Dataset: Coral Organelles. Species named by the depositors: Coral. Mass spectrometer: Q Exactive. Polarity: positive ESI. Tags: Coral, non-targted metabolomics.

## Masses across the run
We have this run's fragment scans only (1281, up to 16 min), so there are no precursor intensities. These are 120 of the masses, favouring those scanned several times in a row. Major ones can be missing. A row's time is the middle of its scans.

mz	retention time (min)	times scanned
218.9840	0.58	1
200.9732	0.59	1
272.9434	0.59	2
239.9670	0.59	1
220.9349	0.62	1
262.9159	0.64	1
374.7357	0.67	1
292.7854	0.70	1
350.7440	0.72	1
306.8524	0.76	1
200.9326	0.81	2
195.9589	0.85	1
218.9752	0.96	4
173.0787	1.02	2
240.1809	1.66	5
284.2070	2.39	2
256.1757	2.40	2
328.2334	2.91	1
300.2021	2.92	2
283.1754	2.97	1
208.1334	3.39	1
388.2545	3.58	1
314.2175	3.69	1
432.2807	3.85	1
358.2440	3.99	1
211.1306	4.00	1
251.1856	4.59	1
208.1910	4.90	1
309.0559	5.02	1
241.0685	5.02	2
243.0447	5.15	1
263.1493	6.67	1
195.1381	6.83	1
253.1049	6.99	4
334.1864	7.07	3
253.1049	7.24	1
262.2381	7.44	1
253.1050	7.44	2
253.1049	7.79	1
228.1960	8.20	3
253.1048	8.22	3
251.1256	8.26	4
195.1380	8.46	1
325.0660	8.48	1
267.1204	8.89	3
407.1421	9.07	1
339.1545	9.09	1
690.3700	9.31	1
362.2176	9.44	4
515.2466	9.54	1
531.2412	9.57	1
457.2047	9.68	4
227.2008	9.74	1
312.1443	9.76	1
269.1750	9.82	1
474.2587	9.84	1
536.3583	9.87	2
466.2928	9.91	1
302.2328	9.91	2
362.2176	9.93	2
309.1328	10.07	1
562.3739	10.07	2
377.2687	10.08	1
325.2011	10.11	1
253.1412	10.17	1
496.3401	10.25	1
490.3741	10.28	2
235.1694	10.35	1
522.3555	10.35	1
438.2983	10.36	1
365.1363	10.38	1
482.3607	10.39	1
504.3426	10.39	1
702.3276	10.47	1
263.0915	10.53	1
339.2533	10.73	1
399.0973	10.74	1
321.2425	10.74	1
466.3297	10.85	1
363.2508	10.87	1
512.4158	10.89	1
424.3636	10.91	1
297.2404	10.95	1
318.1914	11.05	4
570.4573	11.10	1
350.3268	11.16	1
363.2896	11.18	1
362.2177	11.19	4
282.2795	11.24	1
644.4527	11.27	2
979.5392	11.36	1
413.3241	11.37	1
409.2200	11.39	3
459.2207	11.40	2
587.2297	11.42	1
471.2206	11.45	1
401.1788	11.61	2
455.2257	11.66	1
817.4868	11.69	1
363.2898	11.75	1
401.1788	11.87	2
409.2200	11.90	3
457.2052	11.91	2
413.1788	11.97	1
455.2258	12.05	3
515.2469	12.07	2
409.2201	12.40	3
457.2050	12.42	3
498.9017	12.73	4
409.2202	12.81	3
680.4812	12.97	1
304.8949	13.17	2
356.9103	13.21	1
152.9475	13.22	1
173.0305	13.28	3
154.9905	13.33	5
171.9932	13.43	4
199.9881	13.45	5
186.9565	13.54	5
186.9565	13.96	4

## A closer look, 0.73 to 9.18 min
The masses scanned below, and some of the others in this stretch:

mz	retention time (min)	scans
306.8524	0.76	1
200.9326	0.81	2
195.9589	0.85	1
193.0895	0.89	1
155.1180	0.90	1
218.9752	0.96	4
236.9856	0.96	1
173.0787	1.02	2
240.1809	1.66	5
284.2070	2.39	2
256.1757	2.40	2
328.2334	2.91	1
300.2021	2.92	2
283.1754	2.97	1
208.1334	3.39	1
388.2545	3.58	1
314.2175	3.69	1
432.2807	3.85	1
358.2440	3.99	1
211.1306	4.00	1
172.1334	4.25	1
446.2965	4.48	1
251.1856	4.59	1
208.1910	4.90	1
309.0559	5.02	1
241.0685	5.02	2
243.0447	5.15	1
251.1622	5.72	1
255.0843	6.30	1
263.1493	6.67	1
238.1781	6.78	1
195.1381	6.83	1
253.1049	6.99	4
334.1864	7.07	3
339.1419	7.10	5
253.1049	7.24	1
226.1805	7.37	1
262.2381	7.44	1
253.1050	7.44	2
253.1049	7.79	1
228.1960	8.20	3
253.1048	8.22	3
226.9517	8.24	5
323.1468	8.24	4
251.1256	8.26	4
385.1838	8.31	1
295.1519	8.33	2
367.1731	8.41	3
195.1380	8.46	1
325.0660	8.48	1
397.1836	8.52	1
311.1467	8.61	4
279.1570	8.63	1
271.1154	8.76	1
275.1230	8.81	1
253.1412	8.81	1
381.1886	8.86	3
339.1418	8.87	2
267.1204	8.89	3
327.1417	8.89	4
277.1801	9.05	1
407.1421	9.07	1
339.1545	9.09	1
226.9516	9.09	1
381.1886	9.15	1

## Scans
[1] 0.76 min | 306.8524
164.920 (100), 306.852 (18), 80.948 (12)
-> Reads as inorganic or metal-containing ion. Estimated probability 0.80.

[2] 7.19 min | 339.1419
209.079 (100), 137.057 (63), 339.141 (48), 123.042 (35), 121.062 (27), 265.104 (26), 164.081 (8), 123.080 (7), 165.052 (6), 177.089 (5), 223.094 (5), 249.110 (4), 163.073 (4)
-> Likely formula C15H24O7 ([M+Na]+, ion C15H24NaO7+). Estimated probability 0.93.
Peak formulas, by exact mass: 339.141: precursor | 265.104: C12H18NaO5+ (loss of C3H6O2) | 249.110: C12H18NaO4+ (loss of C3H6O3) | 223.094: C10H16NaO4+ | 209.079: C9H14NaO4+ | 177.089: C9H14NaO2+ | 165.052: C7H10NaO3+ | 163.073: C8H12NaO2+ | 137.057: C6H10NaO2+ | 121.062: C6H10NaO+

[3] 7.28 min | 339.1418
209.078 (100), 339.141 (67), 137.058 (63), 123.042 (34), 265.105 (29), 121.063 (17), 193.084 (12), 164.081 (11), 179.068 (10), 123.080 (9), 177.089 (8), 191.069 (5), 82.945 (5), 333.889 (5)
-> Likely formula C15H24O7 ([M+Na]+, ion C15H24NaO7+). Estimated probability 0.93.
Peak formulas, by exact mass: 339.141: precursor | 265.105: C12H18NaO5+ (loss of C3H6O2) | 209.078: C9H14NaO4+ | 193.084: C9H14NaO3+ | 191.069: C9H12NaO3+ | 179.068: C8H12NaO3+ | 177.089: C9H14NaO2+ | 137.058: C6H10NaO2+ | 121.063: C6H10NaO+

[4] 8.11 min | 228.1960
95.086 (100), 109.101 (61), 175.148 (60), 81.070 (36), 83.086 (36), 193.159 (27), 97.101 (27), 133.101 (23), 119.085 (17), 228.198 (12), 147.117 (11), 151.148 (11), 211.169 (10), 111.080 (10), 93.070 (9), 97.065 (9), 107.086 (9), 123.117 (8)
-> Composition C13H26NO2+; not identified further. Estimated probability 1.00. Likely class: Fatty Acyls.
Peak formulas, by exact mass: 228.198: precursor | 211.169: C13H23O2+ (loss of NH3) | 193.159: C13H21O+ (loss of H2O + NH3) | 175.148: C13H19+ (loss of 2 H2O + NH3) | 151.148: C11H19+ (loss of C2H7NO2) | 147.117: C11H15+ | 133.101: C10H13+ | 123.117: C9H15+ | 119.085: C9H11+ | 111.080: C7H11O+ | 109.101: C8H13+ | 107.086: C8H11+ | 97.101: C7H13+ | 97.065: C6H9O+ | 95.086: C7H11+ | 93.070: C7H9+ | 83.086: C6H11+ | 81.070: C6H9+

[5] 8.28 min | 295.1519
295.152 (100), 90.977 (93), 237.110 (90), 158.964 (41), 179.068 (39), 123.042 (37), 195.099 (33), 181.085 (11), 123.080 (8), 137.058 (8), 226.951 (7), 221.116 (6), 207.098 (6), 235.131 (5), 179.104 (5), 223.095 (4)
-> Ion formula probably C14H24NaO5+. Estimated probability 0.58.
Peak formulas, by exact mass: 295.152: precursor | 237.110: C11H18NaO4+ (loss of C3H6O) | 235.131: C12H20NaO3+ (loss of C2H4O2) | 223.095: C10H16NaO4+ (loss of C4H8O) | 221.116: C11H18NaO3+ (loss of C3H6O2) | 207.098: C10H16NaO3+ (loss of C4H8O2) | 195.099: C9H16NaO3+ | 181.085: C8H14NaO3+ | 179.104: C9H16NaO2+ | 179.068: C8H12NaO3+ | 137.058: C6H10NaO2+

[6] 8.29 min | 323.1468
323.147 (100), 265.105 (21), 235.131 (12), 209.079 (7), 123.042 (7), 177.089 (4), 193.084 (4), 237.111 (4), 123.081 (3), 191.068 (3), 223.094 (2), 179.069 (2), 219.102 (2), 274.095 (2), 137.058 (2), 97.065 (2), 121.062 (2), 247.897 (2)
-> Likely formula C15H24O6 ([M+Na]+, ion C15H24NaO6+). Estimated probability 0.87.
Peak formulas, by exact mass: 323.147: precursor | 265.105: C12H18NaO5+ (loss of C3H6O) | 237.111: C11H18NaO4+ (loss of C4H6O2) | 235.131: C12H20NaO3+ (loss of C3H4O3) | 223.094: C10H16NaO4+ | 219.102: C13H15O3+ | 209.079: C9H14NaO4+ | 193.084: C9H14NaO3+ | 191.068: C9H12NaO3+ | 177.089: C9H14NaO2+ | 137.058: C6H10NaO2+ | 121.062: C6H10NaO+ | 97.065: C6H9O+

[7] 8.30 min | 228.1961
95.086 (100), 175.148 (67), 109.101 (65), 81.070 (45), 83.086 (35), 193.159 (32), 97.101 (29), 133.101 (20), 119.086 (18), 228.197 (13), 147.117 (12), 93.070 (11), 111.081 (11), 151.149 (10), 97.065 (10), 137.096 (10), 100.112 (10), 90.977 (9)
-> Composition C13H26NO2+; not identified further. Estimated probability 1.00.
Peak formulas, by exact mass: 228.197: precursor | 193.159: C13H21O+ (loss of H2O + NH3) | 175.148: C13H19+ (loss of 2 H2O + NH3) | 151.149: C11H19+ (loss of C2H7NO2) | 147.117: C11H15+ | 133.101: C10H13+ | 119.086: C9H11+ | 111.081: C7H11O+ | 109.101: C8H13+ | 100.112: C6H14N+ | 97.101: C7H13+ | 97.065: C6H9O+ | 95.086: C7H11+ | 93.070: C7H9+ | 83.086: C6H11+ | 81.070: C6H9+

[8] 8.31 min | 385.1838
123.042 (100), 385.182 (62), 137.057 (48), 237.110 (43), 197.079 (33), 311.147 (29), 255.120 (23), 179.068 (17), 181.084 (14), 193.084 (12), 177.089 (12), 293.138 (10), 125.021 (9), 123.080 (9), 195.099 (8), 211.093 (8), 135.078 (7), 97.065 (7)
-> Ion formula probably C17H30NaO8+. Estimated probability 0.62.
Peak formulas, by exact mass: 385.182: precursor | 311.147: C14H24NaO6+ (loss of C3H6O2) | 293.138: C16H21O5+ | 255.120: C11H20NaO5+ | 237.110: C11H18NaO4+ | 197.079: C8H14NaO4+ | 195.099: C9H16NaO3+ | 193.084: C9H14NaO3+ | 181.084: C8H14NaO3+ | 179.068: C8H12NaO3+ | 177.089: C9H14NaO2+ | 137.057: C6H10NaO2+ | 135.078: C7H12NaO+ | 125.021: C4H6NaO3+ | 97.065: C6H9O+

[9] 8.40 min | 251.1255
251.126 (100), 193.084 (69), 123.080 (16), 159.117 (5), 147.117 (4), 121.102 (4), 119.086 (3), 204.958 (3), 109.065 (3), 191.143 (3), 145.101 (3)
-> Likely formula C12H20O4 ([M+Na]+, ion C12H20NaO4+). Estimated probability 0.71.
Peak formulas, by exact mass: 251.126: precursor | 193.084: C9H14NaO3+ (loss of C3H6O) | 159.117: C12H15+ | 147.117: C11H15+ | 145.101: C11H13+ | 121.102: C9H13+ | 119.086: C9H11+ | 109.065: C7H9O+

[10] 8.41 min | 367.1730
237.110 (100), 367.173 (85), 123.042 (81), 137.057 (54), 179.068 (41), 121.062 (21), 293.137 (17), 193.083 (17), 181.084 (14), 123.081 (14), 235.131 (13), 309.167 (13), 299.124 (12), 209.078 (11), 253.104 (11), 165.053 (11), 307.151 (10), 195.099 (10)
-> Likely formula C17H28O7 ([M+Na]+, ion C17H28NaO7+). Estimated probability 0.83.
Peak formulas, by exact mass: 367.173: precursor | 309.167: C15H26NaO5+ (loss of C2H2O2) | 307.151: C15H24NaO5+ (loss of C2H4O2) | 293.137: C14H22NaO5+ (loss of C3H6O2) | 237.110: C11H18NaO4+ | 235.131: C12H20NaO3+ | 209.078: C9H14NaO4+ | 195.099: C9H16NaO3+ | 193.083: C9H14NaO3+ | 181.084: C8H14NaO3+ | 179.068: C8H12NaO3+ | 165.053: C7H10NaO3+ | 137.057: C6H10NaO2+ | 121.062: C6H10NaO+

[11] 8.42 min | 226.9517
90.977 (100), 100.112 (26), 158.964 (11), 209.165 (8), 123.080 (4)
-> Reads as salt cluster ion. Estimated probability 0.97.

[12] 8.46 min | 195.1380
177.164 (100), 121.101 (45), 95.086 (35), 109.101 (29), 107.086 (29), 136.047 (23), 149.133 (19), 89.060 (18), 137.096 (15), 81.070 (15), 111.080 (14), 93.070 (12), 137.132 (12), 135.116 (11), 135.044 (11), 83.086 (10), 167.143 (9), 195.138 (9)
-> Likely formula C12H18O2 ([M+H]+, ion C12H19O2+). Estimated probability 0.86.
Peak formulas, by exact mass: 195.138: precursor | 167.143: C11H19O+ (loss of CO) | 149.133: C11H17+ (loss of CH2O2) | 137.132: C10H17+ (loss of C2H2O2) | 137.096: C9H13O+ (loss of C3H6O) | 135.116: C10H15+ (loss of C2H4O2) | 121.101: C9H13+ (loss of C3H6O2) | 111.080: C7H11O+ (loss of C5H8O) | 109.101: C8H13+ (loss of C4H6O2) | 107.086: C8H11+ (loss of C4H8O2) | 95.086: C7H11+ | 93.070: C7H9+ | 83.086: C6H11+ | 81.070: C6H9+

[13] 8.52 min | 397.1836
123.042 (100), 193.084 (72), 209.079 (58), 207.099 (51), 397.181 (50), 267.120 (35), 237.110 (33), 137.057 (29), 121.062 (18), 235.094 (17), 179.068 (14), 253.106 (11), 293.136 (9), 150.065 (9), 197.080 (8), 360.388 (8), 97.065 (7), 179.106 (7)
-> Low-mass fragments fit 97.065 C6H9O+. Tentative formulas, best first: C18H30NaO8+, score 0.32. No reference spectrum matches.

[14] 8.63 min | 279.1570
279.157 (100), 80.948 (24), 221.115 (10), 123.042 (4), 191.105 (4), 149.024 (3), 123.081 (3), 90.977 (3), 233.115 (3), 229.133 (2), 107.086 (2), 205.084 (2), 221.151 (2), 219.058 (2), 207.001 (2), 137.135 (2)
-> Ion formula probably C14H24NaO4+.

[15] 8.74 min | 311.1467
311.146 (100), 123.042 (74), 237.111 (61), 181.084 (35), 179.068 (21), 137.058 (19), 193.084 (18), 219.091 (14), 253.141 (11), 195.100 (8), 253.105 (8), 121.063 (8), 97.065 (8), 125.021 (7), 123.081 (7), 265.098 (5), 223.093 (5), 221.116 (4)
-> Likely formula C14H24O6 ([M+Na]+, ion C14H24NaO6+). Estimated probability 0.85.
Peak formulas, by exact mass: 311.146: precursor | 253.141: C12H22NaO4+ (loss of C2H2O2) | 253.105: C11H18NaO5+ (loss of C3H6O) | 237.111: C11H18NaO4+ (loss of C3H6O2) | 221.116: C11H18NaO3+ (loss of C3H6O3) | 195.100: C9H16NaO3+ | 193.084: C9H14NaO3+ | 181.084: C8H14NaO3+ | 179.068: C8H12NaO3+ | 137.058: C6H10NaO2+ | 125.021: C4H6NaO3+ | 121.063: C6H10NaO+ | 97.065: C6H9O+

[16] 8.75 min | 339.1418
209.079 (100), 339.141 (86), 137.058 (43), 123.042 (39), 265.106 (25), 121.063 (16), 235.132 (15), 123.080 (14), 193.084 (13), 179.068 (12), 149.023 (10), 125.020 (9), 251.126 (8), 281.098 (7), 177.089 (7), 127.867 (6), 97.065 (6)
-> Likely formula C15H24O7 ([M+Na]+, ion C15H24NaO7+). Estimated probability 0.90.
Peak formulas, by exact mass: 339.141: precursor | 265.106: C12H18NaO5+ (loss of C3H6O2) | 251.126: C12H20NaO4+ (loss of C3H4O3) | 209.079: C9H14NaO4+ | 193.084: C9H14NaO3+ | 179.068: C8H12NaO3+ | 177.089: C9H14NaO2+ | 149.023: C8H5O3+ | 137.058: C6H10NaO2+ | 125.020: C4H6NaO3+ | 121.063: C6H10NaO+ | 97.065: C6H9O+

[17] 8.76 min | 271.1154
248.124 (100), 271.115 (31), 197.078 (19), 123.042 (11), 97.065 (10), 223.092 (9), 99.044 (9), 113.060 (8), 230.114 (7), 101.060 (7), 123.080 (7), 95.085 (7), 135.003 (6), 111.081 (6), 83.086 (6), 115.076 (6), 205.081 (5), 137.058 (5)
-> Ion formula probably C11H20NaO6+. This scan alone may not settle the call.

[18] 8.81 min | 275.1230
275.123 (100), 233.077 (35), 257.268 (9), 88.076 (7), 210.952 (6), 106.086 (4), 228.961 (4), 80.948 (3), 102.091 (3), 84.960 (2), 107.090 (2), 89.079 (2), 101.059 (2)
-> Losses from the precursor: C3H6 to 233.077. Low-mass fragments fit 106.086 C4H12NO2+, 102.091 C5H12NO+, 88.076 C4H10NO+. No confident formula. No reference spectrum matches.

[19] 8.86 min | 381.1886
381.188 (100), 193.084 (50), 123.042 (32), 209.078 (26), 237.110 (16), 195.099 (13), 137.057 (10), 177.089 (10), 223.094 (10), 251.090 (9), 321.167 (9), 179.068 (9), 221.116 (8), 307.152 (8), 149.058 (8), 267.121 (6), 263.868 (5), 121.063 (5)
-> Likely formula C18H30O7 ([M+Na]+, ion C18H30NaO7+). Estimated probability 0.92.
Peak formulas, by exact mass: 381.188: precursor | 321.167: C16H26NaO5+ (loss of C2H4O2) | 307.152: C15H24NaO5+ (loss of C3H6O2) | 267.121: C12H20NaO5+ | 237.110: C11H18NaO4+ | 223.094: C10H16NaO4+ | 221.116: C11H18NaO3+ | 209.078: C9H14NaO4+ | 195.099: C9H16NaO3+ | 193.084: C9H14NaO3+ | 179.068: C8H12NaO3+ | 177.089: C9H14NaO2+ | 149.058: C7H10NaO2+ | 137.057: C6H10NaO2+ | 121.063: C6H10NaO+

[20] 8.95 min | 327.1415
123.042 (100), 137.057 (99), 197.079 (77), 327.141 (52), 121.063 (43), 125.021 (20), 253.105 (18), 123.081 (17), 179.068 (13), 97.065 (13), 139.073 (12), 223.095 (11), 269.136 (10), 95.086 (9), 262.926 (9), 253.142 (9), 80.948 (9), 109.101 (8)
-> Likely formula C14H24O7 ([M+Na]+, ion C14H24NaO7+). Estimated probability 0.85.
Peak formulas, by exact mass: 327.141: precursor | 269.136: C12H22NaO5+ (loss of C2H2O2) | 253.142: C12H22NaO4+ (loss of C2H2O3) | 253.105: C11H18NaO5+ (loss of C3H6O2) | 223.095: C10H16NaO4+ | 197.079: C8H14NaO4+ | 179.068: C8H12NaO3+ | 139.073: C6H12NaO2+ | 137.057: C6H10NaO2+ | 125.021: C4H6NaO3+ | 121.063: C6H10NaO+ | 109.101: C8H13+ | 97.065: C6H9O+ | 95.086: C7H11+

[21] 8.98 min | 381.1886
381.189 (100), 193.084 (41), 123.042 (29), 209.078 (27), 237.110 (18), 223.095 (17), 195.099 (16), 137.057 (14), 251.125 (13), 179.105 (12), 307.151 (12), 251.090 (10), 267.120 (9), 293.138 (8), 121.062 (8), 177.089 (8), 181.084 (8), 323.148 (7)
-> Likely formula C18H30O7 ([M+Na]+, ion C18H30NaO7+). Estimated probability 0.94.
Peak formulas, by exact mass: 381.189: precursor | 323.148: C15H24NaO6+ (loss of C3H6O) | 307.151: C15H24NaO5+ (loss of C3H6O2) | 293.138: C16H21O5+ | 267.120: C12H20NaO5+ | 251.125: C12H20NaO4+ | 237.110: C11H18NaO4+ | 223.095: C10H16NaO4+ | 209.078: C9H14NaO4+ | 195.099: C9H16NaO3+ | 193.084: C9H14NaO3+ | 181.084: C8H14NaO3+ | 179.105: C9H16NaO2+ | 177.089: C9H14NaO2+ | 137.057: C6H10NaO2+ | 121.062: C6H10NaO+

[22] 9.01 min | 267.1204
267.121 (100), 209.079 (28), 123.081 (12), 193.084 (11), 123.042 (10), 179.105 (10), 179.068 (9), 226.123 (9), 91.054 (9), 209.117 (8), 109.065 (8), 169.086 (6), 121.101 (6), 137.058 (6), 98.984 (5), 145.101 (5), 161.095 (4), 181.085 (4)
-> Likely formula C12H20O5 ([M+Na]+, ion C12H20NaO5+). Estimated probability 0.83.
Peak formulas, by exact mass: 267.121: precursor | 209.117: C12H17O3+ | 209.079: C9H14NaO4+ (loss of C3H6O) | 193.084: C9H14NaO3+ (loss of C3H6O2) | 181.085: C8H14NaO3+ (loss of C4H6O2) | 179.105: C9H16NaO2+ (loss of C3H4O3) | 179.068: C8H12NaO3+ (loss of C4H8O2) | 169.086: C9H13O3+ (loss of C3H7NaO2) | 145.101: C11H13+ | 137.058: C6H10NaO2+ | 121.101: C9H13+ | 109.065: C7H9O+ | 91.054: C7H7+

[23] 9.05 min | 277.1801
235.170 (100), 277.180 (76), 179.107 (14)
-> Likely formula C17H24O3 ([M+H]+, ion C17H25O3+). Estimated probability 0.74.
Peak formulas, by exact mass: 277.180: precursor | 235.170: C15H23O2+ (loss of C2H2O) | 179.107: C11H15O2+ (loss of C6H10O)
Ranked candidates for C17H24O3 [M+H]+: (3,6-ditert-butyl-2-formylphenyl) acetate, CC(=O)Oc1c(C(C)(C)C)ccc(C(C)(C)C)c1C=O, p=0.09 | (2,6-ditert-butyl-4-formylphenyl) acetate, CC(=O)Oc1c(C(C)(C)C)cc(C=O)cc1C(C)(C)C, p=0.04 | CC(=O)OC=C1C=C(C(C)(C)C)C(=O)C(C(C)(C)C)=C1, p=0.03 | other, p=0.84

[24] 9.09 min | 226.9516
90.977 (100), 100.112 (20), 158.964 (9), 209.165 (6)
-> Reads as salt cluster ion. Estimated probability 0.80.

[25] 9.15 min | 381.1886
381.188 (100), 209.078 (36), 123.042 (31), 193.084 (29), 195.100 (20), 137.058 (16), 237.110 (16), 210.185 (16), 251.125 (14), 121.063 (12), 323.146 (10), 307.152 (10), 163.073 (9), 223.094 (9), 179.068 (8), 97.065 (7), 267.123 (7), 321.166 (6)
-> Likely formula C18H30O7 ([M+Na]+, ion C18H30NaO7+). Estimated probability 0.94.
Peak formulas, by exact mass: 381.188: precursor | 323.146: C15H24NaO6+ (loss of C3H6O) | 307.152: C15H24NaO5+ (loss of C3H6O2) | 267.123: C14H19O5+ | 251.125: C12H20NaO4+ | 237.110: C11H18NaO4+ | 223.094: C10H16NaO4+ | 209.078: C9H14NaO4+ | 195.100: C9H16NaO3+ | 193.084: C9H14NaO3+ | 179.068: C8H12NaO3+ | 163.073: C8H12NaO2+ | 137.058: C6H10NaO2+ | 121.063: C6H10NaO+ | 97.065: C6H9O+

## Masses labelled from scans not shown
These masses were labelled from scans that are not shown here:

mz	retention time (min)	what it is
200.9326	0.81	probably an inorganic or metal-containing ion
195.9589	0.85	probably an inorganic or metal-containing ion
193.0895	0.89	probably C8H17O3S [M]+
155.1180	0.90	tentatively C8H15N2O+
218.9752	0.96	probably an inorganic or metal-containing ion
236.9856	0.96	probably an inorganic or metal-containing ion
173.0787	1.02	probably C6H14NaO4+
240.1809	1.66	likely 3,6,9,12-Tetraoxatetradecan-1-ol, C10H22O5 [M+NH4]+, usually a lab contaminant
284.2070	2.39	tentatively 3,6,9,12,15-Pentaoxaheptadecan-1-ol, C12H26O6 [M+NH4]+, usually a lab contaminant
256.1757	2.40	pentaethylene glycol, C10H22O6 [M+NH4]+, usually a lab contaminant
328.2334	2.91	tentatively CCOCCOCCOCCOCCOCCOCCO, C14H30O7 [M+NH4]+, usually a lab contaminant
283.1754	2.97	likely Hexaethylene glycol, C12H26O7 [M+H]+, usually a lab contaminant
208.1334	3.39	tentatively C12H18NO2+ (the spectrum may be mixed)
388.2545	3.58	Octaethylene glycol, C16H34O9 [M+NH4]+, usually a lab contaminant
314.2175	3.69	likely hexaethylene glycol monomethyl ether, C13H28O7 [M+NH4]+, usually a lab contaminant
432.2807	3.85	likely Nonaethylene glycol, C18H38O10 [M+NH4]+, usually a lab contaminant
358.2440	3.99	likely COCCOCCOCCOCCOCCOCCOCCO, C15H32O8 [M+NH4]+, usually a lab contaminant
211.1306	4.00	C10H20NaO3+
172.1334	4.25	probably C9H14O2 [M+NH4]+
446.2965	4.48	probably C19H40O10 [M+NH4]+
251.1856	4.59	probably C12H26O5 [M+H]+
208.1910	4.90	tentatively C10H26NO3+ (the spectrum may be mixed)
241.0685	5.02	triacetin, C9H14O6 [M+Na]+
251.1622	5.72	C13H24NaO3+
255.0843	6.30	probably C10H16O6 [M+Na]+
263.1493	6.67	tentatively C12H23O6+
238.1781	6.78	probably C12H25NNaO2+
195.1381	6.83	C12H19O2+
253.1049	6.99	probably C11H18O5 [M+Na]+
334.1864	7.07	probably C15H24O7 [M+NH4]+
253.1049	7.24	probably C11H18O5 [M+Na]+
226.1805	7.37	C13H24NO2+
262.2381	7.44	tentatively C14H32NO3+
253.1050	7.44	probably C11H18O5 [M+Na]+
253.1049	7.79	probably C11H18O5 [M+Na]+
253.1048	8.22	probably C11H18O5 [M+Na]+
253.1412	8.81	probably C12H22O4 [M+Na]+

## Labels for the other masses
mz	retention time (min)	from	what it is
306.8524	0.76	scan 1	probably an inorganic or metal-containing ion
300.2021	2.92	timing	probably [M+NH4]+ of the molecule that gives 283.1754 (likely Hexaethylene glycol), usually a lab contaminant
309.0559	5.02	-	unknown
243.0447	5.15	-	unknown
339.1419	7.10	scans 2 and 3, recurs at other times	probably C15H24O7 [M+Na]+ (perhaps background, or a peak's tail)
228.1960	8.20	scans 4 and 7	C13H26NO2+
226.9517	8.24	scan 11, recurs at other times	probably a salt cluster ion (perhaps background, or a peak's tail)
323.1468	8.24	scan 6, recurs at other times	probably C15H24O6 [M+Na]+ (perhaps background, or a peak's tail)
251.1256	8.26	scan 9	probably C12H20O4 [M+Na]+
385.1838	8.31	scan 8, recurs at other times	tentatively C17H30NaO8+ (perhaps background, or a peak's tail)
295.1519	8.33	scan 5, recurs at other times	tentatively C14H24NaO5+ (perhaps background, or a peak's tail)
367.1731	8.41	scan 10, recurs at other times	probably C17H28O7 [M+Na]+ (perhaps background, or a peak's tail)
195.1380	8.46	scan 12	probably C12H18O2 [M+H]+
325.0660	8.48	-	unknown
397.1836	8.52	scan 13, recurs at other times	unknown (perhaps background, or a peak's tail)
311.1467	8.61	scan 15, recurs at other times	probably C14H24O6 [M+Na]+ (perhaps background, or a peak's tail)
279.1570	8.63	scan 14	tentatively C14H24NaO4+
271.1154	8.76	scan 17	tentatively C11H20NaO6+
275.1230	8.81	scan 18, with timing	probably [M+2Na-H]+ of the molecule that gives 253.1412 (C12H22O4)
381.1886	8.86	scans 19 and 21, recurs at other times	probably C18H30O7 [M+Na]+ (perhaps background, or a peak's tail)
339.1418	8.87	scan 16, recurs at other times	probably C15H24O7 [M+Na]+ (perhaps background, or a peak's tail)
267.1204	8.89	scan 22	probably C12H20O5 [M+Na]+
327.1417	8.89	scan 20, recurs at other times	probably C14H24O7 [M+Na]+ (perhaps background, or a peak's tail)
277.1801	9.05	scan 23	probably C17H24O3 [M+H]+
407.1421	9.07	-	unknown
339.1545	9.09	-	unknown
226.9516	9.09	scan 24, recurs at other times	probably a salt cluster ion (perhaps background, or a peak's tail)
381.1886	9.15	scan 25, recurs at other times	probably C18H30O7 [M+Na]+ (perhaps background, or a peak's tail)

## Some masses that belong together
- At 2.97 min, 2 masses probably come from one molecule, likely Hexaethylene glycol (C12H26O7), usually a lab contaminant: 283.1754 [M+H]+ and 300.2021 [M+NH4]+.
- At 8.81 min, 2 masses probably come from one molecule, C12H22O4: 253.1412 [M+Na]+ and 275.1230 [M+2Na-H]+.